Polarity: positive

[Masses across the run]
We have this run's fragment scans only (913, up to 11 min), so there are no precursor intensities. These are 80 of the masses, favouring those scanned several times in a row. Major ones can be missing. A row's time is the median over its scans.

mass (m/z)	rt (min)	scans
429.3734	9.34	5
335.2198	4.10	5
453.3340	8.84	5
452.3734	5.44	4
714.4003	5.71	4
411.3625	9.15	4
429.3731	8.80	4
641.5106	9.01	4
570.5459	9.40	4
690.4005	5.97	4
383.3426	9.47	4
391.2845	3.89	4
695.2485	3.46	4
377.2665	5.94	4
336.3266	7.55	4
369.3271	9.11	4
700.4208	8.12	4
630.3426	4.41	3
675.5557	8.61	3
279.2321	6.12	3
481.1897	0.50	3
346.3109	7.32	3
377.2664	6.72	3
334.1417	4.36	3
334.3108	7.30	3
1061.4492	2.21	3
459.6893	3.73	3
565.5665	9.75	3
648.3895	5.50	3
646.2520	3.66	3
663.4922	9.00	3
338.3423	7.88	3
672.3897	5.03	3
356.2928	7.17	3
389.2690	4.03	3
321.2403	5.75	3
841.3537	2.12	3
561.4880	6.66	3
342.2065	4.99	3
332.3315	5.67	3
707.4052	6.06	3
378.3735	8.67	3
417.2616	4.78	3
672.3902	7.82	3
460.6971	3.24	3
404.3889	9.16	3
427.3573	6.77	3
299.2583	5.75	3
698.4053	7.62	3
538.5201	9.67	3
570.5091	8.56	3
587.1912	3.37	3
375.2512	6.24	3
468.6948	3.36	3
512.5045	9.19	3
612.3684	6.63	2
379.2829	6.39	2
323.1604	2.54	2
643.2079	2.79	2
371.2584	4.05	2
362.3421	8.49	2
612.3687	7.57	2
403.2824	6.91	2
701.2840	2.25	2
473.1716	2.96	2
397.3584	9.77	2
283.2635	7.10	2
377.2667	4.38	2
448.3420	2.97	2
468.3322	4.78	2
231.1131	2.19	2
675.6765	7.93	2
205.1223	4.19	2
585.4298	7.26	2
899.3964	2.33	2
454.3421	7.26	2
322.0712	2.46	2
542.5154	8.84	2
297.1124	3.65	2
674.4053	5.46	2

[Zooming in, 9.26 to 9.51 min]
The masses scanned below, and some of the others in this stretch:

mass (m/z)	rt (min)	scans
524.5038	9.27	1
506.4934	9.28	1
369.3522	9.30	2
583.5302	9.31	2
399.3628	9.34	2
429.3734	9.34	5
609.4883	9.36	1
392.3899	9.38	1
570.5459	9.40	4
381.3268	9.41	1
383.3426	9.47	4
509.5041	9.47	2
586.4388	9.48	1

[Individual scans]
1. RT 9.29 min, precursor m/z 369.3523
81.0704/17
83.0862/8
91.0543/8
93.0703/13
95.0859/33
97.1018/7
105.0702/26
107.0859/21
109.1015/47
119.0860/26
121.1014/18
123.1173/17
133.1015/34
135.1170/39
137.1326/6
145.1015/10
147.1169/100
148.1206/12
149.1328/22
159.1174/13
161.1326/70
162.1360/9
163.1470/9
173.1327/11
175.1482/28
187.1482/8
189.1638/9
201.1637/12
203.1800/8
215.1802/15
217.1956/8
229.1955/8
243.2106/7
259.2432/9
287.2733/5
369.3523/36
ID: The ion is C27H45+. Possibly formed in the source.
Assigned peaks:
369.3523: precursor
287.2733: C21H35+ (C6H10 lost)
259.2432: C19H31+ (C8H14 lost)
243.2106: C18H27+ (C9H18 lost)
229.1955: C17H25+ (C10H20 lost)
217.1956: C16H25+ (C11H20 lost)
215.1802: C16H23+ (C11H22 lost)
203.1800: C15H23+ (C12H22 lost)
201.1637: C15H21+ (C12H24 lost)
189.1638: C14H21+ (C13H24 lost)
187.1482: C14H19+ (C13H26 lost)
175.1482: C13H19+ (C14H26 lost)
173.1327: C13H17+ (C14H28 lost)
161.1326: C12H17+
159.1174: C12H15+
149.1328: C11H17+
147.1169: C11H15+
145.1015: C11H13+
137.1326: C10H17+
135.1170: C10H15+
133.1015: C10H13+
123.1173: C9H15+
121.1014: C9H13+
119.0860: C9H11+
109.1015: C8H13+
107.0859: C8H11+
105.0702: C8H9+
97.1018: C7H13+
95.0859: C7H11+
93.0703: C7H9+
91.0543: C7H7+
83.0862: C6H11+
81.0704: C6H9+

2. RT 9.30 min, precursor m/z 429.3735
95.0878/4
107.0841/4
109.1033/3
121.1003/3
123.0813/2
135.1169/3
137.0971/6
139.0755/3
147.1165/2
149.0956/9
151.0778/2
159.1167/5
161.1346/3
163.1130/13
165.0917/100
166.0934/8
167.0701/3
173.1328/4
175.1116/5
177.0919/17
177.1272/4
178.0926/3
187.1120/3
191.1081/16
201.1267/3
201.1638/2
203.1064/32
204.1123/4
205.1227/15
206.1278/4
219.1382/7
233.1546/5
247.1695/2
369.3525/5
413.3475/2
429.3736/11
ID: The ion is C29H49O2+.
Assigned peaks:
429.3736: precursor
369.3525: C27H45+ (C2H4O2 lost)
233.1546: C15H21O2+ (C14H28 lost)
219.1382: C14H19O2+
205.1227: C13H17O2+
203.1064: C13H15O2+
177.0919: C11H13O2+
175.1116: C12H15O+
165.0917: C10H13O2+
159.1167: C12H15+
149.0956: C10H13O+
137.0971: C9H13O+
Chance of each structure for C29H48O2 [M+H]+:
Cc1c(C)c2c(c(C)c1O)CCC(C)(C=CCC(C)CCCC(C)CCCC(C)C)O2 (26%)
other (74%)

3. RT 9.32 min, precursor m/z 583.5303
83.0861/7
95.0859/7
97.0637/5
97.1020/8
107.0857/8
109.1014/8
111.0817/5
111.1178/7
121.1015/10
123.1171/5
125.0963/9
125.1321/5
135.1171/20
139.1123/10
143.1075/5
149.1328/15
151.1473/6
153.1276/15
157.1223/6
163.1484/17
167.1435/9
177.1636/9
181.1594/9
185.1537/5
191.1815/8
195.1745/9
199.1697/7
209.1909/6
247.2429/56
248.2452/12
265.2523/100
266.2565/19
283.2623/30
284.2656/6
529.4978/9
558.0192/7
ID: Ion C36H71O5+, likely [M+H]+ of C36H70O5; structure open.
Assigned peaks:
529.4978: C36H65O2+ (3 H2O lost)
265.2523: C18H33O+
247.2429: C18H31+
209.1909: C14H25O+
199.1697: C12H23O2+
195.1745: C13H23O+
185.1537: C11H21O2+
181.1594: C12H21O+
177.1636: C13H21+
167.1435: C11H19O+
163.1484: C12H19+
157.1223: C9H17O2+
153.1276: C10H17O+
149.1328: C11H17+
143.1075: C8H15O2+
139.1123: C9H15O+
135.1171: C10H15+
125.1321: C9H17+
125.0963: C8H13O+
123.1171: C9H15+
121.1015: C9H13+
111.1178: C8H15+
109.1014: C8H13+
107.0857: C8H11+
97.1020: C7H13+
95.0859: C7H11+
83.0861: C6H11+
Chance of each structure for C36H70O5 [M+H]+:
12-(12-hydroxyoctadecanoyloxy)octadecanoic acid, CCCCCCC(O)CCCCCCCCCCC(=O)OC(CCCCCC)CCCCCCCCCCC(=O)O (16%)
12-(7-hydroxyoctadecanoyloxy)octadecanoic acid, CCCCCCCCCCCC(O)CCCCCC(=O)OC(CCCCCC)CCCCCCCCCCC(=O)O (5%)
8-hydroxyoctadecanoyl 8-hydroxyoctadecanoate, CCCCCCCCCCC(O)CCCCCCC(=O)OC(=O)CCCCCCC(O)CCCCCCCCCC (3%)
other (76%)

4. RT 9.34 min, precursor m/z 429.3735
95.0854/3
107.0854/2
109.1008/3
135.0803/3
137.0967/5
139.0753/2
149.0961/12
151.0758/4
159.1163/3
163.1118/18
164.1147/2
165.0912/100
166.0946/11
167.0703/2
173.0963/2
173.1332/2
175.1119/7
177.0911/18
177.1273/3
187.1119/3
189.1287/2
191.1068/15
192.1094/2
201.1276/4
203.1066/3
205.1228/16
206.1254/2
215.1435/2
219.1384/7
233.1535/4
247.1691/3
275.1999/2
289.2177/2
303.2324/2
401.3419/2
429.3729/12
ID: The ion is C29H49O2+.
Assigned peaks:
429.3729: precursor
233.1535: C15H21O2+ (C14H28 lost)
219.1384: C14H19O2+
205.1228: C13H17O2+
191.1068: C12H15O2+
177.0911: C11H13O2+
175.1119: C12H15O+
165.0912: C10H13O2+
163.1118: C11H15O+
149.0961: C10H13O+
137.0967: C9H13O+

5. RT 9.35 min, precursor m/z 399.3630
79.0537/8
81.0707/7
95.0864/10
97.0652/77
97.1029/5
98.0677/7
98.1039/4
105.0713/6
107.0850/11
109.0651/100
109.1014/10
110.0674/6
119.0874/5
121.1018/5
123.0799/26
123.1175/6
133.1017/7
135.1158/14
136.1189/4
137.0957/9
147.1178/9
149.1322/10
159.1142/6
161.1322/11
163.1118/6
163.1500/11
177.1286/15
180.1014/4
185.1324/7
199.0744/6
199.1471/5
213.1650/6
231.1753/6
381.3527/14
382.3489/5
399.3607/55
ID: [M+H]+ of C28H46O; best candidate, uncertain: campest-4-en-3-one, CC(C)C(C)CCC(C)C1CCC2C3CCC4=CC(=O)CCC4(C)C3CCC12C.
Assigned peaks:
399.3607: precursor
381.3527: C28H45+ (H2O lost)
231.1753: C16H23O+ (C12H24 lost)
213.1650: C16H21+ (C12H26O lost)
185.1324: C14H17+
177.1286: C12H17O+
163.1118: C11H15O+
161.1322: C12H17+
149.1322: C11H17+
147.1178: C11H15+
137.0957: C9H13O+
133.1017: C10H13+
123.1175: C9H15+
123.0799: C8H11O+
121.1018: C9H13+
109.1014: C8H13+
109.0651: C7H9O+
107.0850: C8H11+
97.0652: C6H9O+
95.0864: C7H11+
81.0707: C6H9+
79.0537: C6H7+
Chance of each structure for C28H46O [M+H]+:
campest-4-en-3-one, CC(C)C(C)CCC(C)C1CCC2C3CCC4=CC(=O)CCC4(C)C3CCC12C (67%)
CCC(C)CCCC(C)C1CCC2C3CCC4=CC(=O)CCC4(C)C3CCC12C (3%)
other (30%)

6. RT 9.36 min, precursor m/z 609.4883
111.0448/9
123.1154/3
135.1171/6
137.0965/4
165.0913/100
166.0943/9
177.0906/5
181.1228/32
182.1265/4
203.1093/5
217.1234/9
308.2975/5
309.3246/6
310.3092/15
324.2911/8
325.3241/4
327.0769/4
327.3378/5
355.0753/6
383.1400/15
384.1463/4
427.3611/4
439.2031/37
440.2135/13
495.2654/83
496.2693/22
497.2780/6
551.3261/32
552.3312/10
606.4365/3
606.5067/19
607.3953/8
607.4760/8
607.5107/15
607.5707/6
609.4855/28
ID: Best ion formula, uncertain: C40H65O4+. Much of the strong signal is not assigned to this ion.

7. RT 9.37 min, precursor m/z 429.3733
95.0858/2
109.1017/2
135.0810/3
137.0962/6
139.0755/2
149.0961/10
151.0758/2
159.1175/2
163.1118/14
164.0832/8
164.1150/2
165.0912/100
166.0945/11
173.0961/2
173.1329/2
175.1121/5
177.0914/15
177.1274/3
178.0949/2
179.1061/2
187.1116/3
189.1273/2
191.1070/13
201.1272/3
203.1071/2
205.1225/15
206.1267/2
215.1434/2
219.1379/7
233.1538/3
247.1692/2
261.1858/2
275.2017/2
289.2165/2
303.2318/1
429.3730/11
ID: The ion is C29H49O2+.
Assigned peaks:
429.3730: precursor
219.1379: C14H19O2+
205.1225: C13H17O2+
191.1070: C12H15O2+
177.0914: C11H13O2+
175.1121: C12H15O+
165.0912: C10H13O2+
163.1118: C11H15O+
149.0961: C10H13O+
137.0962: C9H13O+

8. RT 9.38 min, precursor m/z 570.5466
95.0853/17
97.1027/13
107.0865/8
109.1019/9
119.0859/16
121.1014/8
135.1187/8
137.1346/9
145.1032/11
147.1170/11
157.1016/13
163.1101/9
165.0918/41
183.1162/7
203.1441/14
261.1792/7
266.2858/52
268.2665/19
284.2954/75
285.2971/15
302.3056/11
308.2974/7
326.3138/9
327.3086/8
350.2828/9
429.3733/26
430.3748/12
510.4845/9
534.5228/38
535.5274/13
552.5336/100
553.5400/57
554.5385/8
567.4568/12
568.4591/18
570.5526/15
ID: The ion is C35H72NO4+.

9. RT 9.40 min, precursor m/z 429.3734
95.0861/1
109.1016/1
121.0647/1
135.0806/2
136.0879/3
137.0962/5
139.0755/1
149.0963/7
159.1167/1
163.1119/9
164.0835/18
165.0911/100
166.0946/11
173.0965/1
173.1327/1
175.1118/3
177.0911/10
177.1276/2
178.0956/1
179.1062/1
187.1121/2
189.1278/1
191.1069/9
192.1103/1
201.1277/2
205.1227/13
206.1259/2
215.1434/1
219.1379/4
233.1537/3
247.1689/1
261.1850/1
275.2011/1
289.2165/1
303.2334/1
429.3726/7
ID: Ion C29H49O2+, likely [M+H]+ of C29H48O2; structure open.
Assigned peaks:
429.3726: precursor
219.1379: C14H19O2+
205.1227: C13H17O2+
191.1069: C12H15O2+
177.0911: C11H13O2+
165.0911: C10H13O2+
164.0835: C10H12O2+•
163.1119: C11H15O+
149.0963: C10H13O+
137.0962: C9H13O+

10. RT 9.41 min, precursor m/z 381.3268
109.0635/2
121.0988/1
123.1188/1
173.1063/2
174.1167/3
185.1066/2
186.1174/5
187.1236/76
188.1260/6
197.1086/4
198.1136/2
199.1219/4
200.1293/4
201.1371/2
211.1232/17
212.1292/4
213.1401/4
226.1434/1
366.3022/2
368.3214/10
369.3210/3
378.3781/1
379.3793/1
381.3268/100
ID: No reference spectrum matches. Formula candidates: C26H41N2+ 0.17.

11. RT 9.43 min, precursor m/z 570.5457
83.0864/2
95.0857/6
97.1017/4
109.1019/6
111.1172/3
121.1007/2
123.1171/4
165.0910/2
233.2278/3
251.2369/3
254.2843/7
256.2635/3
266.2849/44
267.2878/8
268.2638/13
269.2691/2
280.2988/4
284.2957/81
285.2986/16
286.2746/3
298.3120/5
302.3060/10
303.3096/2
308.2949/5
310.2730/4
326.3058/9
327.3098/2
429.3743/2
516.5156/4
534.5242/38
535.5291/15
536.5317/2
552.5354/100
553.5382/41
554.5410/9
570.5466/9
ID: A weak lead: Cer 35:0;O3, C35H71NO4, [M+H]+.
Assigned peaks:
570.5466: precursor
552.5354: C35H70NO3+ (H2O lost)
534.5242: C35H68NO2+ (2 H2O lost)
516.5156: C35H66NO+ (3 H2O lost)
326.3058: C20H40NO2+
308.2949: C20H38NO+
302.3060: C18H40NO2+
284.2957: C18H38NO+
268.2638: C17H34NO+
266.2849: C18H36N+
254.2843: C17H36N+
123.1171: C9H15+
109.1019: C8H13+
97.1017: C7H13+
95.0857: C7H11+

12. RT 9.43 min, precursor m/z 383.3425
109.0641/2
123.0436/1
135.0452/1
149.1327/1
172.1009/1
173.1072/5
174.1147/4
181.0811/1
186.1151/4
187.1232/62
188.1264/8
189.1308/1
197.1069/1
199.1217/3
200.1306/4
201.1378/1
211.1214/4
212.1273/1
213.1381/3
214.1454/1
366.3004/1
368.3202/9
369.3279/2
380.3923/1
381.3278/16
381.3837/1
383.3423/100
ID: Best ion formula, uncertain: C26H43N2+.
Assigned peaks:
383.3423: precursor
368.3202: C25H40N2+•
213.1381: C14H17N2+ (C12H26 lost)
187.1232: C12H15N2+ (C14H28 lost)
173.1072: C11H13N2+

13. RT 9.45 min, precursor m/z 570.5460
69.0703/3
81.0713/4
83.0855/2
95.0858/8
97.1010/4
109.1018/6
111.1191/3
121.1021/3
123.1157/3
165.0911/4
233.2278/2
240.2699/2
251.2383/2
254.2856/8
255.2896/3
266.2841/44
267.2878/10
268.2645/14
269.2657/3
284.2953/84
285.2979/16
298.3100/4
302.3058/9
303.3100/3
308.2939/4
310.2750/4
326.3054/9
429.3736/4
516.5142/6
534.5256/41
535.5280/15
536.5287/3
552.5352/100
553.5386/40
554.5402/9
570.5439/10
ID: A weak lead: Cer 35:0;O3, C35H71NO4, [M+H]+.
Assigned peaks:
570.5439: precursor
552.5352: C35H70NO3+ (H2O lost)
534.5256: C35H68NO2+ (2 H2O lost)
516.5142: C35H66NO+ (3 H2O lost)
326.3054: C20H40NO2+
310.2750: C19H36NO2+
302.3058: C18H40NO2+
284.2953: C18H38NO+
268.2645: C17H34NO+
266.2841: C18H36N+
254.2856: C17H36N+
165.0911: C10H13O2+
109.1018: C8H13+
95.0858: C7H11+

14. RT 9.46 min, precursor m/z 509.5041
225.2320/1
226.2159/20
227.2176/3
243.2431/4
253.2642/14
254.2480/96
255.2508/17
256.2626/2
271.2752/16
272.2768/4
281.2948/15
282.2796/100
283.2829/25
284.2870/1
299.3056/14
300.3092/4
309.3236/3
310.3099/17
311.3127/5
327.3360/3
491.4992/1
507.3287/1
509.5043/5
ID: Tentatively N-[2-(tetradecanoylamino)ethyl]hexadecanamide, CCCCCCCCCCCCCCCC(=O)NCCNC(=O)CCCCCCCCCCCCC or a related isomer (C32H64N2O2, [M+H]+). Class: Fatty Acyls.
Assigned peaks:
509.5043: precursor
310.3099: C20H40NO+ (C12H25NO lost)
299.3056: C18H39N2O+
282.2796: C18H36NO+
281.2948: C18H37N2+
271.2752: C16H35N2O+
254.2480: C16H32NO+
253.2642: C16H33N2+
243.2431: C14H31N2O+
226.2159: C14H28NO+

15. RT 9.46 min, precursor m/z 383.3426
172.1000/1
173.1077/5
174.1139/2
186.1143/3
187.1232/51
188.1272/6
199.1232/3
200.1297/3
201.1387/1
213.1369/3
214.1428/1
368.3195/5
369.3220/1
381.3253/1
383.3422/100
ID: Best ion formula, uncertain: C26H43N2+.
Assigned peaks:
383.3422: precursor
199.1232: C13H15N2+ (C13H28 lost)
187.1232: C12H15N2+ (C14H28 lost)
173.1077: C11H13N2+

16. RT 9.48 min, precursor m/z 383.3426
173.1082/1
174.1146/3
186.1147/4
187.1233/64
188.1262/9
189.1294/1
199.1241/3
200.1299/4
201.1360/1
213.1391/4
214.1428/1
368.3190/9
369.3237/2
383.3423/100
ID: Best ion formula, uncertain: C26H43N2+.
Assigned peaks:
383.3423: precursor
368.3190: C25H40N2+•
213.1391: C14H17N2+ (C12H26 lost)
199.1241: C13H15N2+ (C13H28 lost)
187.1233: C12H15N2+ (C14H28 lost)

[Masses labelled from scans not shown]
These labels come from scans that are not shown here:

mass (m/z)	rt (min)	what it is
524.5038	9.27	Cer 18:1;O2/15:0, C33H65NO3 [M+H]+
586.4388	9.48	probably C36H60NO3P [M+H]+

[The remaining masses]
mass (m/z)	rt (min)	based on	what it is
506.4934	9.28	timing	probably [M+H-H2O]+ of the molecule that gives 524.5038 (Cer 18:1;O2/15:0)
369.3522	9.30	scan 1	C27H45+
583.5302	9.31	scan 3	probably C36H70O5 [M+H]+
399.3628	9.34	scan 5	tentatively campest-4-en-3-one, C28H46O [M+H]+
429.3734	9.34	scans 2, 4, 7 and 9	probably C29H48O2 [M+H]+
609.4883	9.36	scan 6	tentatively C40H65O4+ (the spectrum may be mixed)
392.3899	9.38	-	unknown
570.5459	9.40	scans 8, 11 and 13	tentatively Cer 35:0;O3, C35H71NO4 [M+H]+
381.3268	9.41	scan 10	unknown
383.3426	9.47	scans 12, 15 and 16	tentatively C26H43N2+
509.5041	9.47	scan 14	tentatively N-[2-(tetradecanoylamino)ethyl]hexadecanamide or an isomer, C32H64N2O2 [M+H]+, usually a lab contaminant

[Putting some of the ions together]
- At 9.27 min, 2 masses probably come from one molecule, Cer 18:1;O2/15:0 (C33H65NO3): 524.5038 [M+H]+ and 506.4934 [M+H-H2O]+.